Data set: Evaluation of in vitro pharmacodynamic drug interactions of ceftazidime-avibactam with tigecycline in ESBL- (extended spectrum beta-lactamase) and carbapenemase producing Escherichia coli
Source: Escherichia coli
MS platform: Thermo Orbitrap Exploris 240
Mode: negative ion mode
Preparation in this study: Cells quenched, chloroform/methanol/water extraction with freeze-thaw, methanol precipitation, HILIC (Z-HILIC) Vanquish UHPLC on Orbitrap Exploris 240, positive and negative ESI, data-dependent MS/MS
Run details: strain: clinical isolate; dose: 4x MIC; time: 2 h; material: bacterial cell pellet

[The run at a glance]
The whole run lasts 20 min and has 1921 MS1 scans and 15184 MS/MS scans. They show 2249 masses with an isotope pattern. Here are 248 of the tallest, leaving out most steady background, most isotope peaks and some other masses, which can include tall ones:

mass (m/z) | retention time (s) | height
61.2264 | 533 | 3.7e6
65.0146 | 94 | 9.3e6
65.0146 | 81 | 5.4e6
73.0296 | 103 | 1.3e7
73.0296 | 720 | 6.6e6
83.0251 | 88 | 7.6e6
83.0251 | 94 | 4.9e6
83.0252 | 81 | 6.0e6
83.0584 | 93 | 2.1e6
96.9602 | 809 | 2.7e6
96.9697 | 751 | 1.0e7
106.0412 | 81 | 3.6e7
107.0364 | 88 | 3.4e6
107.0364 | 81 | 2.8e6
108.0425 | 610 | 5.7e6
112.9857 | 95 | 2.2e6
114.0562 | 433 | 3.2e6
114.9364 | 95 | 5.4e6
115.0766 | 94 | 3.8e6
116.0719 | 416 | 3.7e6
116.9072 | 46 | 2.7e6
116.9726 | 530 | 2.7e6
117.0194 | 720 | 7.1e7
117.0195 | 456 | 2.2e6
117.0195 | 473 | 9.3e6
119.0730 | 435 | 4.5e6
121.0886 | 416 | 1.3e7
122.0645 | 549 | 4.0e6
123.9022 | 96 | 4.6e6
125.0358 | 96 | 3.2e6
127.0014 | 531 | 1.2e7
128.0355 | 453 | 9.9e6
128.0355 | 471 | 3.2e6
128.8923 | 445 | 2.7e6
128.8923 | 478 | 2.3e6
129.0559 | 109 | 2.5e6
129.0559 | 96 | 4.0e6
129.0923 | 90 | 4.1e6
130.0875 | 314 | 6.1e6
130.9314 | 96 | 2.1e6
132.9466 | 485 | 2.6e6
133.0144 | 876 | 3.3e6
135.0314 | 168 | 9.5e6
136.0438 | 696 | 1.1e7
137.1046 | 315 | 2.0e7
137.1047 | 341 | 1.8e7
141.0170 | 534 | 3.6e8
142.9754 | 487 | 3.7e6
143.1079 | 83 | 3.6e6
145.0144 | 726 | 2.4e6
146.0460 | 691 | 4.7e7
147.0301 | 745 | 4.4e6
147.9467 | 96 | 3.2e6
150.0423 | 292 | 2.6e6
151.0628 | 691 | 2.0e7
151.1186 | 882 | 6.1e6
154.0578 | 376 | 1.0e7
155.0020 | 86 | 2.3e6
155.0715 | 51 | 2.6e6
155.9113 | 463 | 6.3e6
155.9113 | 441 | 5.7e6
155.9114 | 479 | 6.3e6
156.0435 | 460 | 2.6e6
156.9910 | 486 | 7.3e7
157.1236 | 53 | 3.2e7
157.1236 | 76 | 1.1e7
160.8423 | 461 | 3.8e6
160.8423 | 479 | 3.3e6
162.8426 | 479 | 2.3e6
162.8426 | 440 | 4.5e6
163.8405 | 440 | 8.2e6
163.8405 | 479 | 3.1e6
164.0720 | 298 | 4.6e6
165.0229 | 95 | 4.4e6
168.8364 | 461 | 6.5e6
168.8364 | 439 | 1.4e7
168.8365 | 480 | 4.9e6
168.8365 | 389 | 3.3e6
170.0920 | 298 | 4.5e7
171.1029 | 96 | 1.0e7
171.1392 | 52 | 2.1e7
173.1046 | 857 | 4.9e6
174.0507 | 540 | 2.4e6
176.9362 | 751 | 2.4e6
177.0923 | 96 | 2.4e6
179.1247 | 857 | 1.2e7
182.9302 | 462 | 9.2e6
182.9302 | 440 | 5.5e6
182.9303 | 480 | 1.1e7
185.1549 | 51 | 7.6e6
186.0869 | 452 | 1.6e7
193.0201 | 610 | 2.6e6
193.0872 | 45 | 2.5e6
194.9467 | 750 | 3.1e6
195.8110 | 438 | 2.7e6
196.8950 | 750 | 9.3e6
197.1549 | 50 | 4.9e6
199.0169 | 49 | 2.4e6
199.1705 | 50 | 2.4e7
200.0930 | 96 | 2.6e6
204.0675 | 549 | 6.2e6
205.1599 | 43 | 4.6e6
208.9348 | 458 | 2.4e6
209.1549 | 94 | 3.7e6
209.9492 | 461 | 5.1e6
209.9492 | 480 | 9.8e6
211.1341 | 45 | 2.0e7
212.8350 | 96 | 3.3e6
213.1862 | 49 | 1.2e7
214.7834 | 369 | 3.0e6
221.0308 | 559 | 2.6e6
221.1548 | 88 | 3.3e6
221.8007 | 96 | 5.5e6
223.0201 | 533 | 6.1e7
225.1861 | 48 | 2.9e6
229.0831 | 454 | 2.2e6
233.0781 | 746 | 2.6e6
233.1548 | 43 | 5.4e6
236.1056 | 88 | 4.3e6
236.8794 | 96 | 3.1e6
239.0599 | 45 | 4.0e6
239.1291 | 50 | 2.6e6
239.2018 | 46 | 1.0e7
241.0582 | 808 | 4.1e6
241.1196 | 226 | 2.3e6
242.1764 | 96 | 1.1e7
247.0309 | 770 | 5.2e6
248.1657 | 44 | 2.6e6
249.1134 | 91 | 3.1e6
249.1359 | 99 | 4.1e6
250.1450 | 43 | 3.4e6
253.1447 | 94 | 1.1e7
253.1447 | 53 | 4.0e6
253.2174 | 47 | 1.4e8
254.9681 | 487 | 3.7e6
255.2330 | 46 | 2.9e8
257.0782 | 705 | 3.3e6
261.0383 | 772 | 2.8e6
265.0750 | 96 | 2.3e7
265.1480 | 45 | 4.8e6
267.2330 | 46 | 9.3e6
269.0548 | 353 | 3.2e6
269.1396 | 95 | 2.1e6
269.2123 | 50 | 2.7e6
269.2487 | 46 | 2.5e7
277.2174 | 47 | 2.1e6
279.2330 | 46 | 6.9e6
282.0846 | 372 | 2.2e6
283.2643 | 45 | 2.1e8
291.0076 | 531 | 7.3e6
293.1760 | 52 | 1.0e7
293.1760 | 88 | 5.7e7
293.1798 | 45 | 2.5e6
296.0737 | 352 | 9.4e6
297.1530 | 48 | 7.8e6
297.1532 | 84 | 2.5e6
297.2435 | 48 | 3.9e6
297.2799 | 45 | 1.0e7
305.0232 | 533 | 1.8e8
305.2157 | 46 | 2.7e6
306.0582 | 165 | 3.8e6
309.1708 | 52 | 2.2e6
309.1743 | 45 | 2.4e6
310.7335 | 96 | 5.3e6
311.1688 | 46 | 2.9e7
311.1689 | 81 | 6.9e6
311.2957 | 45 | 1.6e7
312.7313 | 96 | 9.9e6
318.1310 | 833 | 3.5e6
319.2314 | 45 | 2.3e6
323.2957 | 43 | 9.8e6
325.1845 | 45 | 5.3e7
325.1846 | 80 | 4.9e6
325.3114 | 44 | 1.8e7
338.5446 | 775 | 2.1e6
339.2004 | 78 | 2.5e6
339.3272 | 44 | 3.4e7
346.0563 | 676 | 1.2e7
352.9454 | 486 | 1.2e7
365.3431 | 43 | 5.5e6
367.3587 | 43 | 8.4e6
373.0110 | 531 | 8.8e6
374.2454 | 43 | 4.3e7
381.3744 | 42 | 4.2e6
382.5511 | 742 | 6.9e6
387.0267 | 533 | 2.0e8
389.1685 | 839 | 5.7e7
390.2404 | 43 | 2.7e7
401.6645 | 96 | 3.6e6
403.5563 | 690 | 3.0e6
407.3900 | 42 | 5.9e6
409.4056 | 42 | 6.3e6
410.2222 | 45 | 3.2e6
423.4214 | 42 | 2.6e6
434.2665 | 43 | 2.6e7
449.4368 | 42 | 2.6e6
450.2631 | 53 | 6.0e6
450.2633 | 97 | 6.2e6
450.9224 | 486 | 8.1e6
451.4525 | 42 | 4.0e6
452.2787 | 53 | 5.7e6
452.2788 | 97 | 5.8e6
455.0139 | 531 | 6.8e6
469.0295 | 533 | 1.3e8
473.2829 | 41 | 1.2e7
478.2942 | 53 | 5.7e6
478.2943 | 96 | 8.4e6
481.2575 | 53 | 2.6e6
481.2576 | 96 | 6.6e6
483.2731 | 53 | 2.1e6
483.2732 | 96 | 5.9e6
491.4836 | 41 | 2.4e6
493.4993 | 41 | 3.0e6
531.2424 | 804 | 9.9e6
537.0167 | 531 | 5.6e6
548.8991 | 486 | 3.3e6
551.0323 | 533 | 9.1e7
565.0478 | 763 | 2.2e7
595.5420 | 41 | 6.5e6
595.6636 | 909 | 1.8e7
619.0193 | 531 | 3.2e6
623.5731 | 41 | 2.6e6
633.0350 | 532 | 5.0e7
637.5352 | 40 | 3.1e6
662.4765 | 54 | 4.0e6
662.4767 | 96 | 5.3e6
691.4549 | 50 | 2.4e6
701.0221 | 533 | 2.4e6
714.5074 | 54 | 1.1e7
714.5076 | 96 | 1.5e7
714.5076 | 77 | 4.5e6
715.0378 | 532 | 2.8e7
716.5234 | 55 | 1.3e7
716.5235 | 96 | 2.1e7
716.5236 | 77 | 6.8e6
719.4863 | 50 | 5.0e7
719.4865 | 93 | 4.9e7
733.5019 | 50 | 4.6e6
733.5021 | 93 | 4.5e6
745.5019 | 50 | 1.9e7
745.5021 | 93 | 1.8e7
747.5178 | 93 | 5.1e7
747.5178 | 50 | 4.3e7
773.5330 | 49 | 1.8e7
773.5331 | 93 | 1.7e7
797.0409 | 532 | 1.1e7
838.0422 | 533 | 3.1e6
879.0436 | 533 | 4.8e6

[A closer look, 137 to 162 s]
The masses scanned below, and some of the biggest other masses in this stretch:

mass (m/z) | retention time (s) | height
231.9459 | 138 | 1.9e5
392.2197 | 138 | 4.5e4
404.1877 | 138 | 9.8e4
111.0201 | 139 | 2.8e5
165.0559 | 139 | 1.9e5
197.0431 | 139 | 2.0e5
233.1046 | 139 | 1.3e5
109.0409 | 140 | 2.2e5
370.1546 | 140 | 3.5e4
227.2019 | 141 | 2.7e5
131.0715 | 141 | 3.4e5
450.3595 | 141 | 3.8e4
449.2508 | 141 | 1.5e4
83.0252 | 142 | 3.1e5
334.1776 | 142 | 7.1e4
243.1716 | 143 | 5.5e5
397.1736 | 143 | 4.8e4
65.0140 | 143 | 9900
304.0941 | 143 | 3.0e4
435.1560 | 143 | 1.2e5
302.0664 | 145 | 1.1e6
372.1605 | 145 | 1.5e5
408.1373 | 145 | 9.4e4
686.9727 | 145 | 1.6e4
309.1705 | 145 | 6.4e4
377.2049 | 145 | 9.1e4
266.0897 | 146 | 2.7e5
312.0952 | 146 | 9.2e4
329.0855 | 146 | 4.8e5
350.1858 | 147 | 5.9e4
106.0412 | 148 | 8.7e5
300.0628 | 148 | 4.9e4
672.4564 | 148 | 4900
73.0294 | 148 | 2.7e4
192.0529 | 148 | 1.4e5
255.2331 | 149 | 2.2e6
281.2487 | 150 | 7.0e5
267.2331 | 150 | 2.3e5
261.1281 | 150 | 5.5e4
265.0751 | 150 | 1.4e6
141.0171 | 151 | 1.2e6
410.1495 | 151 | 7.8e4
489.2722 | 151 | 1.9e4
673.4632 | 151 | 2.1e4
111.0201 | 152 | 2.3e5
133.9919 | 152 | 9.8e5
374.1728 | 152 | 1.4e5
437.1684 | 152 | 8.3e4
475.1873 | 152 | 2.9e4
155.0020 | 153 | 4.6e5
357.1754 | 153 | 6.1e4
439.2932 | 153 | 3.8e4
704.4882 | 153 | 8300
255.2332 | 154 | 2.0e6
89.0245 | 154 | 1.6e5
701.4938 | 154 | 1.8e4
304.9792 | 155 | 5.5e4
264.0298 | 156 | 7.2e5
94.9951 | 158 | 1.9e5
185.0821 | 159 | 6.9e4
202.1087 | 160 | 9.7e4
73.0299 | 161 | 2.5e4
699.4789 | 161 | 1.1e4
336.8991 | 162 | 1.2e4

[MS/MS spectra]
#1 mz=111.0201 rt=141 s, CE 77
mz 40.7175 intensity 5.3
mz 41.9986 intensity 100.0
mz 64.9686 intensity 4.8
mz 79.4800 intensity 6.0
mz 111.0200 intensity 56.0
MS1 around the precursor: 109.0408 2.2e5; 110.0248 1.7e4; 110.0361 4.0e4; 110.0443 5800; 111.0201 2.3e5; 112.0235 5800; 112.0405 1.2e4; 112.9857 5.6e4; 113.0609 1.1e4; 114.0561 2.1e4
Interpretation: Composition C4H3N2O2-; not identified further. This scan alone may not settle the call.
Assigned peaks:
41.9986 = CNO- loss of C3H3NO
111.0200 = C4H3N2O2- (precursor)

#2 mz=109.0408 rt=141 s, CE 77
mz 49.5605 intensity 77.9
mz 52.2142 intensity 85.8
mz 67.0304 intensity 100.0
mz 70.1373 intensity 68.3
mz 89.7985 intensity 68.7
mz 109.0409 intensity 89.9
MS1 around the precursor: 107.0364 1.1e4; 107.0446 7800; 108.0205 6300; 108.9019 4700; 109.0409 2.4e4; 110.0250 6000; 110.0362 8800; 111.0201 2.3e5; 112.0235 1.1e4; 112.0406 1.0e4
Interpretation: Composition C5H5N2O-; not identified further. This scan alone may not settle the call. Some main peaks are unassigned, so the spectrum may be mixed.

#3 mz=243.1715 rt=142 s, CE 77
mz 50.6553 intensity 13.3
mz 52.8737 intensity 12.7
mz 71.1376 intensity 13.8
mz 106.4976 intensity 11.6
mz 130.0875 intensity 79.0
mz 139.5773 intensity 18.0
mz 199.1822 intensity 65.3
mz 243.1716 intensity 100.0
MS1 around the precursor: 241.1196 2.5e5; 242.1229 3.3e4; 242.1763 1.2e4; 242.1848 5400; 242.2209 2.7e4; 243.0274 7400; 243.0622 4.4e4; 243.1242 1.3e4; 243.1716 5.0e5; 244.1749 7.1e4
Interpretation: Ion C12H23N2O3-, likely [M-H]- of C12H24N2O3; structure open.
Assigned peaks:
130.0875 = C6H12NO2-
199.1822 = C11H23N2O- loss of CO2
243.1716 = C12H23N2O3- (precursor)

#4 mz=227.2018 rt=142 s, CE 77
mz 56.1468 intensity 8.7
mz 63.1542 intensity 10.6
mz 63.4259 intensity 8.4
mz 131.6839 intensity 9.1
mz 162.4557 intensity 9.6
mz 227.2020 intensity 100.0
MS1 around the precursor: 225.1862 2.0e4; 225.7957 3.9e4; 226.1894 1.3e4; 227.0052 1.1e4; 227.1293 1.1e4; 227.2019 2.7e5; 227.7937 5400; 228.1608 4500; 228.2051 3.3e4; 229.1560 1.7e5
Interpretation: Composition C14H27O2-; not identified further. This scan alone may not settle the call.

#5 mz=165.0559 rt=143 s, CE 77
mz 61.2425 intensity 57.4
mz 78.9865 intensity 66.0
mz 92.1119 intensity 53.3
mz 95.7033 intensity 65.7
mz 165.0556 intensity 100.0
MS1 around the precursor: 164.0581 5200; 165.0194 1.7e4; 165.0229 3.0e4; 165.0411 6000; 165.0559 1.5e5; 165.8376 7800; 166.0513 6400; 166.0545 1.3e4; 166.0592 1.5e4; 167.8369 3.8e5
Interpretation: Composition C9H9O3-; not identified further. This scan alone may not settle the call. Some main peaks are unassigned, so the spectrum may be mixed.

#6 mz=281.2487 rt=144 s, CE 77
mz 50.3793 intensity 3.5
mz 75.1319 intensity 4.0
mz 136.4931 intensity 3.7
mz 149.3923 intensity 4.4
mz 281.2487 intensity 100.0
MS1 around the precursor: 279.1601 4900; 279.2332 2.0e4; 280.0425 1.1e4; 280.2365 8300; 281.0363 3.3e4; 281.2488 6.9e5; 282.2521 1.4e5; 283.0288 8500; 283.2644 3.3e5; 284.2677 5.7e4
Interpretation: Composition C18H33O2-; not identified further. This scan alone may not settle the call.

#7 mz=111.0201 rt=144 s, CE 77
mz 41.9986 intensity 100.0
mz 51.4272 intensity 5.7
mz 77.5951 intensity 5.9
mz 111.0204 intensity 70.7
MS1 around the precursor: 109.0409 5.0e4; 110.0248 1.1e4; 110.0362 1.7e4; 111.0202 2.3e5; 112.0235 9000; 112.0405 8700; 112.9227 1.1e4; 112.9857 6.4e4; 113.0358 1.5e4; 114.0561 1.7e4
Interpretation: Composition C4H3N2O2-; not identified further. This scan alone may not settle the call.
Assigned peaks:
41.9986 = CNO- loss of C3H3NO
111.0204 = C4H3N2O2- (precursor)

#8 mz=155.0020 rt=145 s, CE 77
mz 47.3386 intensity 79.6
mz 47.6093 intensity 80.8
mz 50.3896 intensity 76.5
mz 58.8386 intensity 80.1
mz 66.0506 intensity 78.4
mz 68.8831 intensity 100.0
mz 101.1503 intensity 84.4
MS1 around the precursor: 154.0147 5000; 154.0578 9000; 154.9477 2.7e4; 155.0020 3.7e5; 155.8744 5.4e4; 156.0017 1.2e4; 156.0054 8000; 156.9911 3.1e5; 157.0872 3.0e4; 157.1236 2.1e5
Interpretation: Ion formula probably C3H7O5S-. This scan alone may not settle the call. Some main peaks are unassigned, so the spectrum may be mixed.

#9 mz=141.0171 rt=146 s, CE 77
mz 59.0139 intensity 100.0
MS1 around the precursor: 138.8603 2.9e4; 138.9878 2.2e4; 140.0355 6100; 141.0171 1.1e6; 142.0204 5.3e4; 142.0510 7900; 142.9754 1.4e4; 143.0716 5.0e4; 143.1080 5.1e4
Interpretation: Ion formula probably C4H6NaO4-. Another ion of the same compound would help confirm this.
Assigned peaks:
59.0139 = C2H3O2- loss of C2H3NaO2

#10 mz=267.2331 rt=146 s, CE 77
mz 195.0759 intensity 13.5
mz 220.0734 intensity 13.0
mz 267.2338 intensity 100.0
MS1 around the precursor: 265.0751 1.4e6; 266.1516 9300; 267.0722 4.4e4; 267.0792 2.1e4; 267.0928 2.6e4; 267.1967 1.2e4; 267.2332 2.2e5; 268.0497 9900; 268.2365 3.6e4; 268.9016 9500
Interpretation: Ion formula probably C17H31O2-. This scan alone may not settle the call.

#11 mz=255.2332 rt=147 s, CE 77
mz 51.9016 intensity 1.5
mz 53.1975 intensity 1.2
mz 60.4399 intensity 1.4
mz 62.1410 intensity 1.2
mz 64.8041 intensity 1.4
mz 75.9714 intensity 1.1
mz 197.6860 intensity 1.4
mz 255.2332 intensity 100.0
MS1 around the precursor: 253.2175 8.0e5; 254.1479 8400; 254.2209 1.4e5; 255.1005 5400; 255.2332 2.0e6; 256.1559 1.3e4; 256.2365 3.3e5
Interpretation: Composition C16H31O2-; not identified further. This scan alone may not settle the call.

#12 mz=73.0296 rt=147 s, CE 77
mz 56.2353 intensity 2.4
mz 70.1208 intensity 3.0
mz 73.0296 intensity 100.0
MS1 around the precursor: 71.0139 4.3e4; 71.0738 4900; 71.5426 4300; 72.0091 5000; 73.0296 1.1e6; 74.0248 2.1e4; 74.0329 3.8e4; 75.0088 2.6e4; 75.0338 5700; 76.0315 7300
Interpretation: Ion formula probably C3H5O2-. This scan alone may not settle the call.

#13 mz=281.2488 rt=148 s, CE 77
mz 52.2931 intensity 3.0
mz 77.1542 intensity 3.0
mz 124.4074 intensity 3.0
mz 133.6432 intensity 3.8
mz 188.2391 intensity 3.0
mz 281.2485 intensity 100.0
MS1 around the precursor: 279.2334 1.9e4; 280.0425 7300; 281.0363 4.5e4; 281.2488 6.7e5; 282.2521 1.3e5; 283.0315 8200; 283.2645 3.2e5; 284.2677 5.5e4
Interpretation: Composition C18H33O2-; not identified further. This scan alone may not settle the call.

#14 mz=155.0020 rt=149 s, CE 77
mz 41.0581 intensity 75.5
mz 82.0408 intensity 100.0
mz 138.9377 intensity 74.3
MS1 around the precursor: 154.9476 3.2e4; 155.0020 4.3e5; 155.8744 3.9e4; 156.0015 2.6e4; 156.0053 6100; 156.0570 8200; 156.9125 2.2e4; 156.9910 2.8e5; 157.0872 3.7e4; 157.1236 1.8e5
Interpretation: Ion formula probably C3H7O5S-. This scan alone may not settle the call. Some main peaks are unassigned, so the spectrum may be mixed.

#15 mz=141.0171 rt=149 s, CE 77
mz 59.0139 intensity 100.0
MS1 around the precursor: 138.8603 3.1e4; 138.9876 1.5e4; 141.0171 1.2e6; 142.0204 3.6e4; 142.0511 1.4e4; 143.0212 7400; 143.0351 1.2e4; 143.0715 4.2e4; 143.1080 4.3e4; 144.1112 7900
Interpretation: Ion formula probably C4H6NaO4-. Another ion of the same compound would help confirm this.
Assigned peaks:
59.0139 = C2H3O2- loss of C2H3NaO2

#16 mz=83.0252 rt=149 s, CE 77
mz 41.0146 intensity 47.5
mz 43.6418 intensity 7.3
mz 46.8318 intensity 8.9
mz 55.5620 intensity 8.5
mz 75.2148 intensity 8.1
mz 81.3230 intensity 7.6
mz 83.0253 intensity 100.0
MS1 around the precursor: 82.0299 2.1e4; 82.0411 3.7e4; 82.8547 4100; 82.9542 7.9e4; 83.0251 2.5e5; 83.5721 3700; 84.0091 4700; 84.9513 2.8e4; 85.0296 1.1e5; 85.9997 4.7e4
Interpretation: Ion C3H3N2O-, likely [M-H]- of C3H4N2O; structure open. This scan alone may not settle the call.
Structure candidates for C3H4N2O [M-H]-, most likely first:
1,3-Dihydroimidazol-2-one, O=c1[nH]cc[nH]1 29%
Cyanoacetamide, N#CCC(N)=O 4%
none of these 67%

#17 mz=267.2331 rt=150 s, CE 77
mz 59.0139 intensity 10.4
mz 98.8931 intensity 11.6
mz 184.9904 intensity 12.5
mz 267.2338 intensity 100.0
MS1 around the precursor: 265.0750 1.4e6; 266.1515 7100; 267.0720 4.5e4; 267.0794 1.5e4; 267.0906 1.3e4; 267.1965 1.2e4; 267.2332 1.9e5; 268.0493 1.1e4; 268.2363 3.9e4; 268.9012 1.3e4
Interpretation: Ion formula probably C17H31O2-. This scan alone may not settle the call.

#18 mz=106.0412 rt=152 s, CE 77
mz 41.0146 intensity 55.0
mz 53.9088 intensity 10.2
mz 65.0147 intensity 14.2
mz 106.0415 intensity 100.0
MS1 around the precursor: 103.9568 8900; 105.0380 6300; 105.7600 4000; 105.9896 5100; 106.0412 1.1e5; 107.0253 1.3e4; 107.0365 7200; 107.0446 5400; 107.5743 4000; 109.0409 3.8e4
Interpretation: Ion C5H4N3-, likely [M-H]- of C5H5N3; structure open.
Assigned peaks:
65.0147 = C3HN2- loss of C2H3N
106.0415 = C5H4N3- (precursor)

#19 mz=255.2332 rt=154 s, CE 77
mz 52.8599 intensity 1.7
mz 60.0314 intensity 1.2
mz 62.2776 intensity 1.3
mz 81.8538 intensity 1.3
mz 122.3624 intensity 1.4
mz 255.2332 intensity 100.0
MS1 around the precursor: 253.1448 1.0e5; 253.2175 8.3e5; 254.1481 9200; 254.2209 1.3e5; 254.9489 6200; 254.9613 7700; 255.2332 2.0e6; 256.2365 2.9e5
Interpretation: Composition C16H31O2-; not identified further. This scan alone may not settle the call.

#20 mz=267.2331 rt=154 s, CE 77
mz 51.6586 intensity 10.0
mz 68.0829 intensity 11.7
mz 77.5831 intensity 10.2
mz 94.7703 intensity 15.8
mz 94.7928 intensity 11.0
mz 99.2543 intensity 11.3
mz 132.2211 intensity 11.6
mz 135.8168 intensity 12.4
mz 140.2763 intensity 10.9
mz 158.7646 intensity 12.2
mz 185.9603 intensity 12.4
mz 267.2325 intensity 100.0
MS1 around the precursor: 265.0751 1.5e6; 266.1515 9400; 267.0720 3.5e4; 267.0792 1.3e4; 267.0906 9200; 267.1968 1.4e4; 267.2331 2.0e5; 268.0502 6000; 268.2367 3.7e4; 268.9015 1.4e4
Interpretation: Ion formula probably C17H31O2-. This scan alone may not settle the call. Some main peaks are unassigned, so the spectrum may be mixed.

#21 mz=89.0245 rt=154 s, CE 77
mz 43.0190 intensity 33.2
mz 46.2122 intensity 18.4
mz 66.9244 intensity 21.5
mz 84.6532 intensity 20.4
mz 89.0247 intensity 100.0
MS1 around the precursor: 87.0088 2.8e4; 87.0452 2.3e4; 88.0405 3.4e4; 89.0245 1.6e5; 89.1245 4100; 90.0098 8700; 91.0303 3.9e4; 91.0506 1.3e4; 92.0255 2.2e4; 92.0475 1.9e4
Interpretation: Composition C3H5O3-; not identified further. This scan alone may not settle the call.

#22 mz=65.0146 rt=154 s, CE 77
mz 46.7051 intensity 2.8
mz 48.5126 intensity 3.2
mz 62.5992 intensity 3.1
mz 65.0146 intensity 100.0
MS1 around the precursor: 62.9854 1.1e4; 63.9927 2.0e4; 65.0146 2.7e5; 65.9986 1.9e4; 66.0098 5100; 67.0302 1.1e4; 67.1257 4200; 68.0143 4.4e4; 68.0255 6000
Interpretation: Composition C3HN2-; not identified further. Another ion of the same compound would help confirm this.

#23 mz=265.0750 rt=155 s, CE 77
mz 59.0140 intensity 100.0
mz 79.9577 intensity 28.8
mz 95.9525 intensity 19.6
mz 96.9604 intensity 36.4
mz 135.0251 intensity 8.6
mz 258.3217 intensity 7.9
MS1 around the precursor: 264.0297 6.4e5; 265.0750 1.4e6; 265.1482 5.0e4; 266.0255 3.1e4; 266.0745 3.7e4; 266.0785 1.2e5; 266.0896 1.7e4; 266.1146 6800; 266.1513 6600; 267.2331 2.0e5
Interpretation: Composition C10H17O6S-; not identified further. This scan alone may not settle the call.
Assigned peaks:
59.0140 = C2H3O2-
96.9604 = HO4S-

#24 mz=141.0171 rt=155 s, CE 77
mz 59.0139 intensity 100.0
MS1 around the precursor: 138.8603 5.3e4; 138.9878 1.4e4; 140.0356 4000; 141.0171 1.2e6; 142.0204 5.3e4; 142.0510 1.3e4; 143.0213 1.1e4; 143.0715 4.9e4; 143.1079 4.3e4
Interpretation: Composition C4H6NaO4-; not identified further. Another ion of the same compound would help confirm this.
Assigned peaks:
59.0139 = C2H3O2- loss of C2H3NaO2

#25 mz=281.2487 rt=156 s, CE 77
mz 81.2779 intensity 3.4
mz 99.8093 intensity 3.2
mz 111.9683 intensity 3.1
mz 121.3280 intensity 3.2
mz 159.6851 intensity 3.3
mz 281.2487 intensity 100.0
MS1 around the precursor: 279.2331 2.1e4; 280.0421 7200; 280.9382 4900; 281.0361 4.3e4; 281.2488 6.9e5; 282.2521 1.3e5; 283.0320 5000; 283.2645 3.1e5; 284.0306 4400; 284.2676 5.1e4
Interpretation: Composition C18H33O2-; not identified further. This scan alone may not settle the call.

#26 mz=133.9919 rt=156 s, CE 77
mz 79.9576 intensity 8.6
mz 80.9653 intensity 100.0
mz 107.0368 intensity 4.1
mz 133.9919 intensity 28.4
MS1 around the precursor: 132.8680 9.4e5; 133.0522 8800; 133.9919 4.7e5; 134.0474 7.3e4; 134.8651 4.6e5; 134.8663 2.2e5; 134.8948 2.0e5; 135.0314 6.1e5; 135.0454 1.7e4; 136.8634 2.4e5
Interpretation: Likely 2-cyanoethanesulfonic acid, N#CCCS(=O)(=O)O (C3H5NO3S, [M-H]-).
Assigned peaks:
80.9653 = HO3S- loss of C3H3N
133.9919 = C3H4NO3S- (precursor)
Structure candidates for C3H5NO3S [M-H]-, most likely first:
2-cyanoethanesulfonic acid, N#CCCS(=O)(=O)O 78%
none of these 22%

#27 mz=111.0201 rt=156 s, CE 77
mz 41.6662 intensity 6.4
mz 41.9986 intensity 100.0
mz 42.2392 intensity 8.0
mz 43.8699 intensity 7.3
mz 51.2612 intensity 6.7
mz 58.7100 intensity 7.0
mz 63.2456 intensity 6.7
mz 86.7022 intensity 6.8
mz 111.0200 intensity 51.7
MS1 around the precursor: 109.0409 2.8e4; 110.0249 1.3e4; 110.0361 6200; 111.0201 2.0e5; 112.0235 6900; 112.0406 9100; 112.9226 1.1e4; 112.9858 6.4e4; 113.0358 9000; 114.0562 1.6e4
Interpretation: Composition C4H3N2O2-; not identified further. This scan alone may not settle the call.
Assigned peaks:
41.9986 = CNO- loss of C3H3NO
111.0200 = C4H3N2O2- (precursor)

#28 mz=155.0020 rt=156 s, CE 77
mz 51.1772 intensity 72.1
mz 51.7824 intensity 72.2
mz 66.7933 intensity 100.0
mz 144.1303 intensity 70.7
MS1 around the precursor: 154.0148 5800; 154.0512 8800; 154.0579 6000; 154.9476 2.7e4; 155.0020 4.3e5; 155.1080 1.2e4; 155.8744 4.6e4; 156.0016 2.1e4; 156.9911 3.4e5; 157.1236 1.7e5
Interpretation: Ion formula probably C3H7O5S-. This scan alone may not settle the call. Some main peaks are unassigned, so the spectrum may be mixed.

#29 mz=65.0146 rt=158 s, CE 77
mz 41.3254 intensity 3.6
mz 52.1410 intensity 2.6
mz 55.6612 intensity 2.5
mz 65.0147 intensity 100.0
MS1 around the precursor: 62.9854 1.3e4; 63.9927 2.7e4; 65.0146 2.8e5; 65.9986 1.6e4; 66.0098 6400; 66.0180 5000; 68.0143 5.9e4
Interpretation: Composition C3HN2-; not identified further. Another ion of the same compound would help confirm this.

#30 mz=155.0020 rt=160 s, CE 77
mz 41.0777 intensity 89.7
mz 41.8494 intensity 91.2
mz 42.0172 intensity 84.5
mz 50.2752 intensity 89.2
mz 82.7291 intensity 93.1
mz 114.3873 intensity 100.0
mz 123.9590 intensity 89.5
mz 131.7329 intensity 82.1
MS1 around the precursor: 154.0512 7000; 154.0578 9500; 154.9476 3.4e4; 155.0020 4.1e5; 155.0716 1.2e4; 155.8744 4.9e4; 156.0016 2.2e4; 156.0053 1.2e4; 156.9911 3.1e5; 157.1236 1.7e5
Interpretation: Ion formula probably C3H7O5S-. This scan alone may not settle the call. Some main peaks are unassigned, so the spectrum may be mixed.

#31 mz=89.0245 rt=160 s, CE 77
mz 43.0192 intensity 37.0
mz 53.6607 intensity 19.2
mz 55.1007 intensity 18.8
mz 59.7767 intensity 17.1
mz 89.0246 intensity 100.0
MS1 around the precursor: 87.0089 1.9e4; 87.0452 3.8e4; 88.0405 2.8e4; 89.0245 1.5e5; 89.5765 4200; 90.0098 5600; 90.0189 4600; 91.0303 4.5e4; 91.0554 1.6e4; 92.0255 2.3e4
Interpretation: Composition C3H5O3-; not identified further. This scan alone may not settle the call.

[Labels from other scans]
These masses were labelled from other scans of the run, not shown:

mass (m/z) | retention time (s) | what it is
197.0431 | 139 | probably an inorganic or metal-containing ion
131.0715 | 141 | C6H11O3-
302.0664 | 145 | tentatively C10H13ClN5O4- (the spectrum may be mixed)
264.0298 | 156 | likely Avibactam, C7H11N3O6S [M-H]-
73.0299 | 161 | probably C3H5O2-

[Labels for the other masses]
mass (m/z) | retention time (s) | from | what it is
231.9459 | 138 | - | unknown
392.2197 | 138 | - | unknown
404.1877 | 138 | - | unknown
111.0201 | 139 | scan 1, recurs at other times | probably C4H3N2O2- (perhaps background, or a peak's tail)
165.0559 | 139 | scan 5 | probably C9H9O3- (the spectrum may be mixed)
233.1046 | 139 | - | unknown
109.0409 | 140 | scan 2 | probably C5H5N2O- (the spectrum may be mixed)
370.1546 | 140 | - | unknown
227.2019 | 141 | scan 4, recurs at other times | probably C14H27O2- (perhaps background, or a peak's tail)
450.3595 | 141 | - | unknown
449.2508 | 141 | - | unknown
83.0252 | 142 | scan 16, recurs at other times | probably C3H4N2O [M-H]- (perhaps background, or a peak's tail)
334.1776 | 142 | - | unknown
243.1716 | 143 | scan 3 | probably C12H24N2O3 [M-H]-
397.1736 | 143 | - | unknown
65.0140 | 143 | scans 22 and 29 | probably C3HN2-
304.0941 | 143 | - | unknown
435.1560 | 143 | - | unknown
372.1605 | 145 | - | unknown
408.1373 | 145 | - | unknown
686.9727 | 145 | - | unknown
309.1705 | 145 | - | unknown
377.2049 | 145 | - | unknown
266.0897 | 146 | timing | probably [M-H]- of the molecule that gives 302.0664 (tentatively C10H13N5O4)
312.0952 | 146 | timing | probably [M+HCOO]- of the molecule that gives 302.0664 (tentatively C10H13N5O4)
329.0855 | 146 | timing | probably [M+NO3]- of the molecule that gives 302.0664 (tentatively C10H13N5O4)
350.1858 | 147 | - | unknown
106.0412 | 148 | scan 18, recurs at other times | probably C5H5N3 [M-H]- (perhaps background, or a peak's tail)
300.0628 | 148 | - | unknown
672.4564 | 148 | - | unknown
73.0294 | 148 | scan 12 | tentatively C3H5O2-
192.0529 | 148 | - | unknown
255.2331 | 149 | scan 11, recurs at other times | probably C16H31O2- (perhaps background, or a peak's tail)
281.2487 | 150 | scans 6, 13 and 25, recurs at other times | probably C18H33O2- (perhaps background, or a peak's tail)
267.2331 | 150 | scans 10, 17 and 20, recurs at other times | tentatively C17H31O2- (perhaps background, or a peak's tail)
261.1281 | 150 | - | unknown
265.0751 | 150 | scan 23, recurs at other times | probably C10H17O6S- (perhaps background, or a peak's tail)
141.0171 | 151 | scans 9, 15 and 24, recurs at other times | tentatively C4H6NaO4- (perhaps background, or a peak's tail)
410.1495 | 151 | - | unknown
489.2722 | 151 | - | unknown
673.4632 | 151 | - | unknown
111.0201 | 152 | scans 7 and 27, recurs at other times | probably C4H3N2O2- (perhaps background, or a peak's tail)
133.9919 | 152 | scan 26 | likely 2-cyanoethanesulfonic acid, C3H5NO3S [M-H]-
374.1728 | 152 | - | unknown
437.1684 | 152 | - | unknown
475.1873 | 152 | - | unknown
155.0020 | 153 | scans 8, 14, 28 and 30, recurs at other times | tentatively C3H7O5S- (the spectrum may be mixed) (perhaps background, or a peak's tail)
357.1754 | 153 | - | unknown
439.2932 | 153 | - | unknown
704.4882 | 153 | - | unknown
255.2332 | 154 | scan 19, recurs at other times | probably C16H31O2- (perhaps background, or a peak's tail)
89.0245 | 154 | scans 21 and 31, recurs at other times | probably C3H5O3- (perhaps background, or a peak's tail)
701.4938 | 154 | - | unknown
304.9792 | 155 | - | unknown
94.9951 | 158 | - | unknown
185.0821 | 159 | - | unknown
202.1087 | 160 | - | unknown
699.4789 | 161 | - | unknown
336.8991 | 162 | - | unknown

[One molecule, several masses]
- At 145 s, 4 masses probably come from one molecule, C10H13N5O4: 302.0664 [M+Cl]-, 266.0897 [M-H]-, 312.0952 [M+HCOO]- and 329.0855 [M+NO3]-.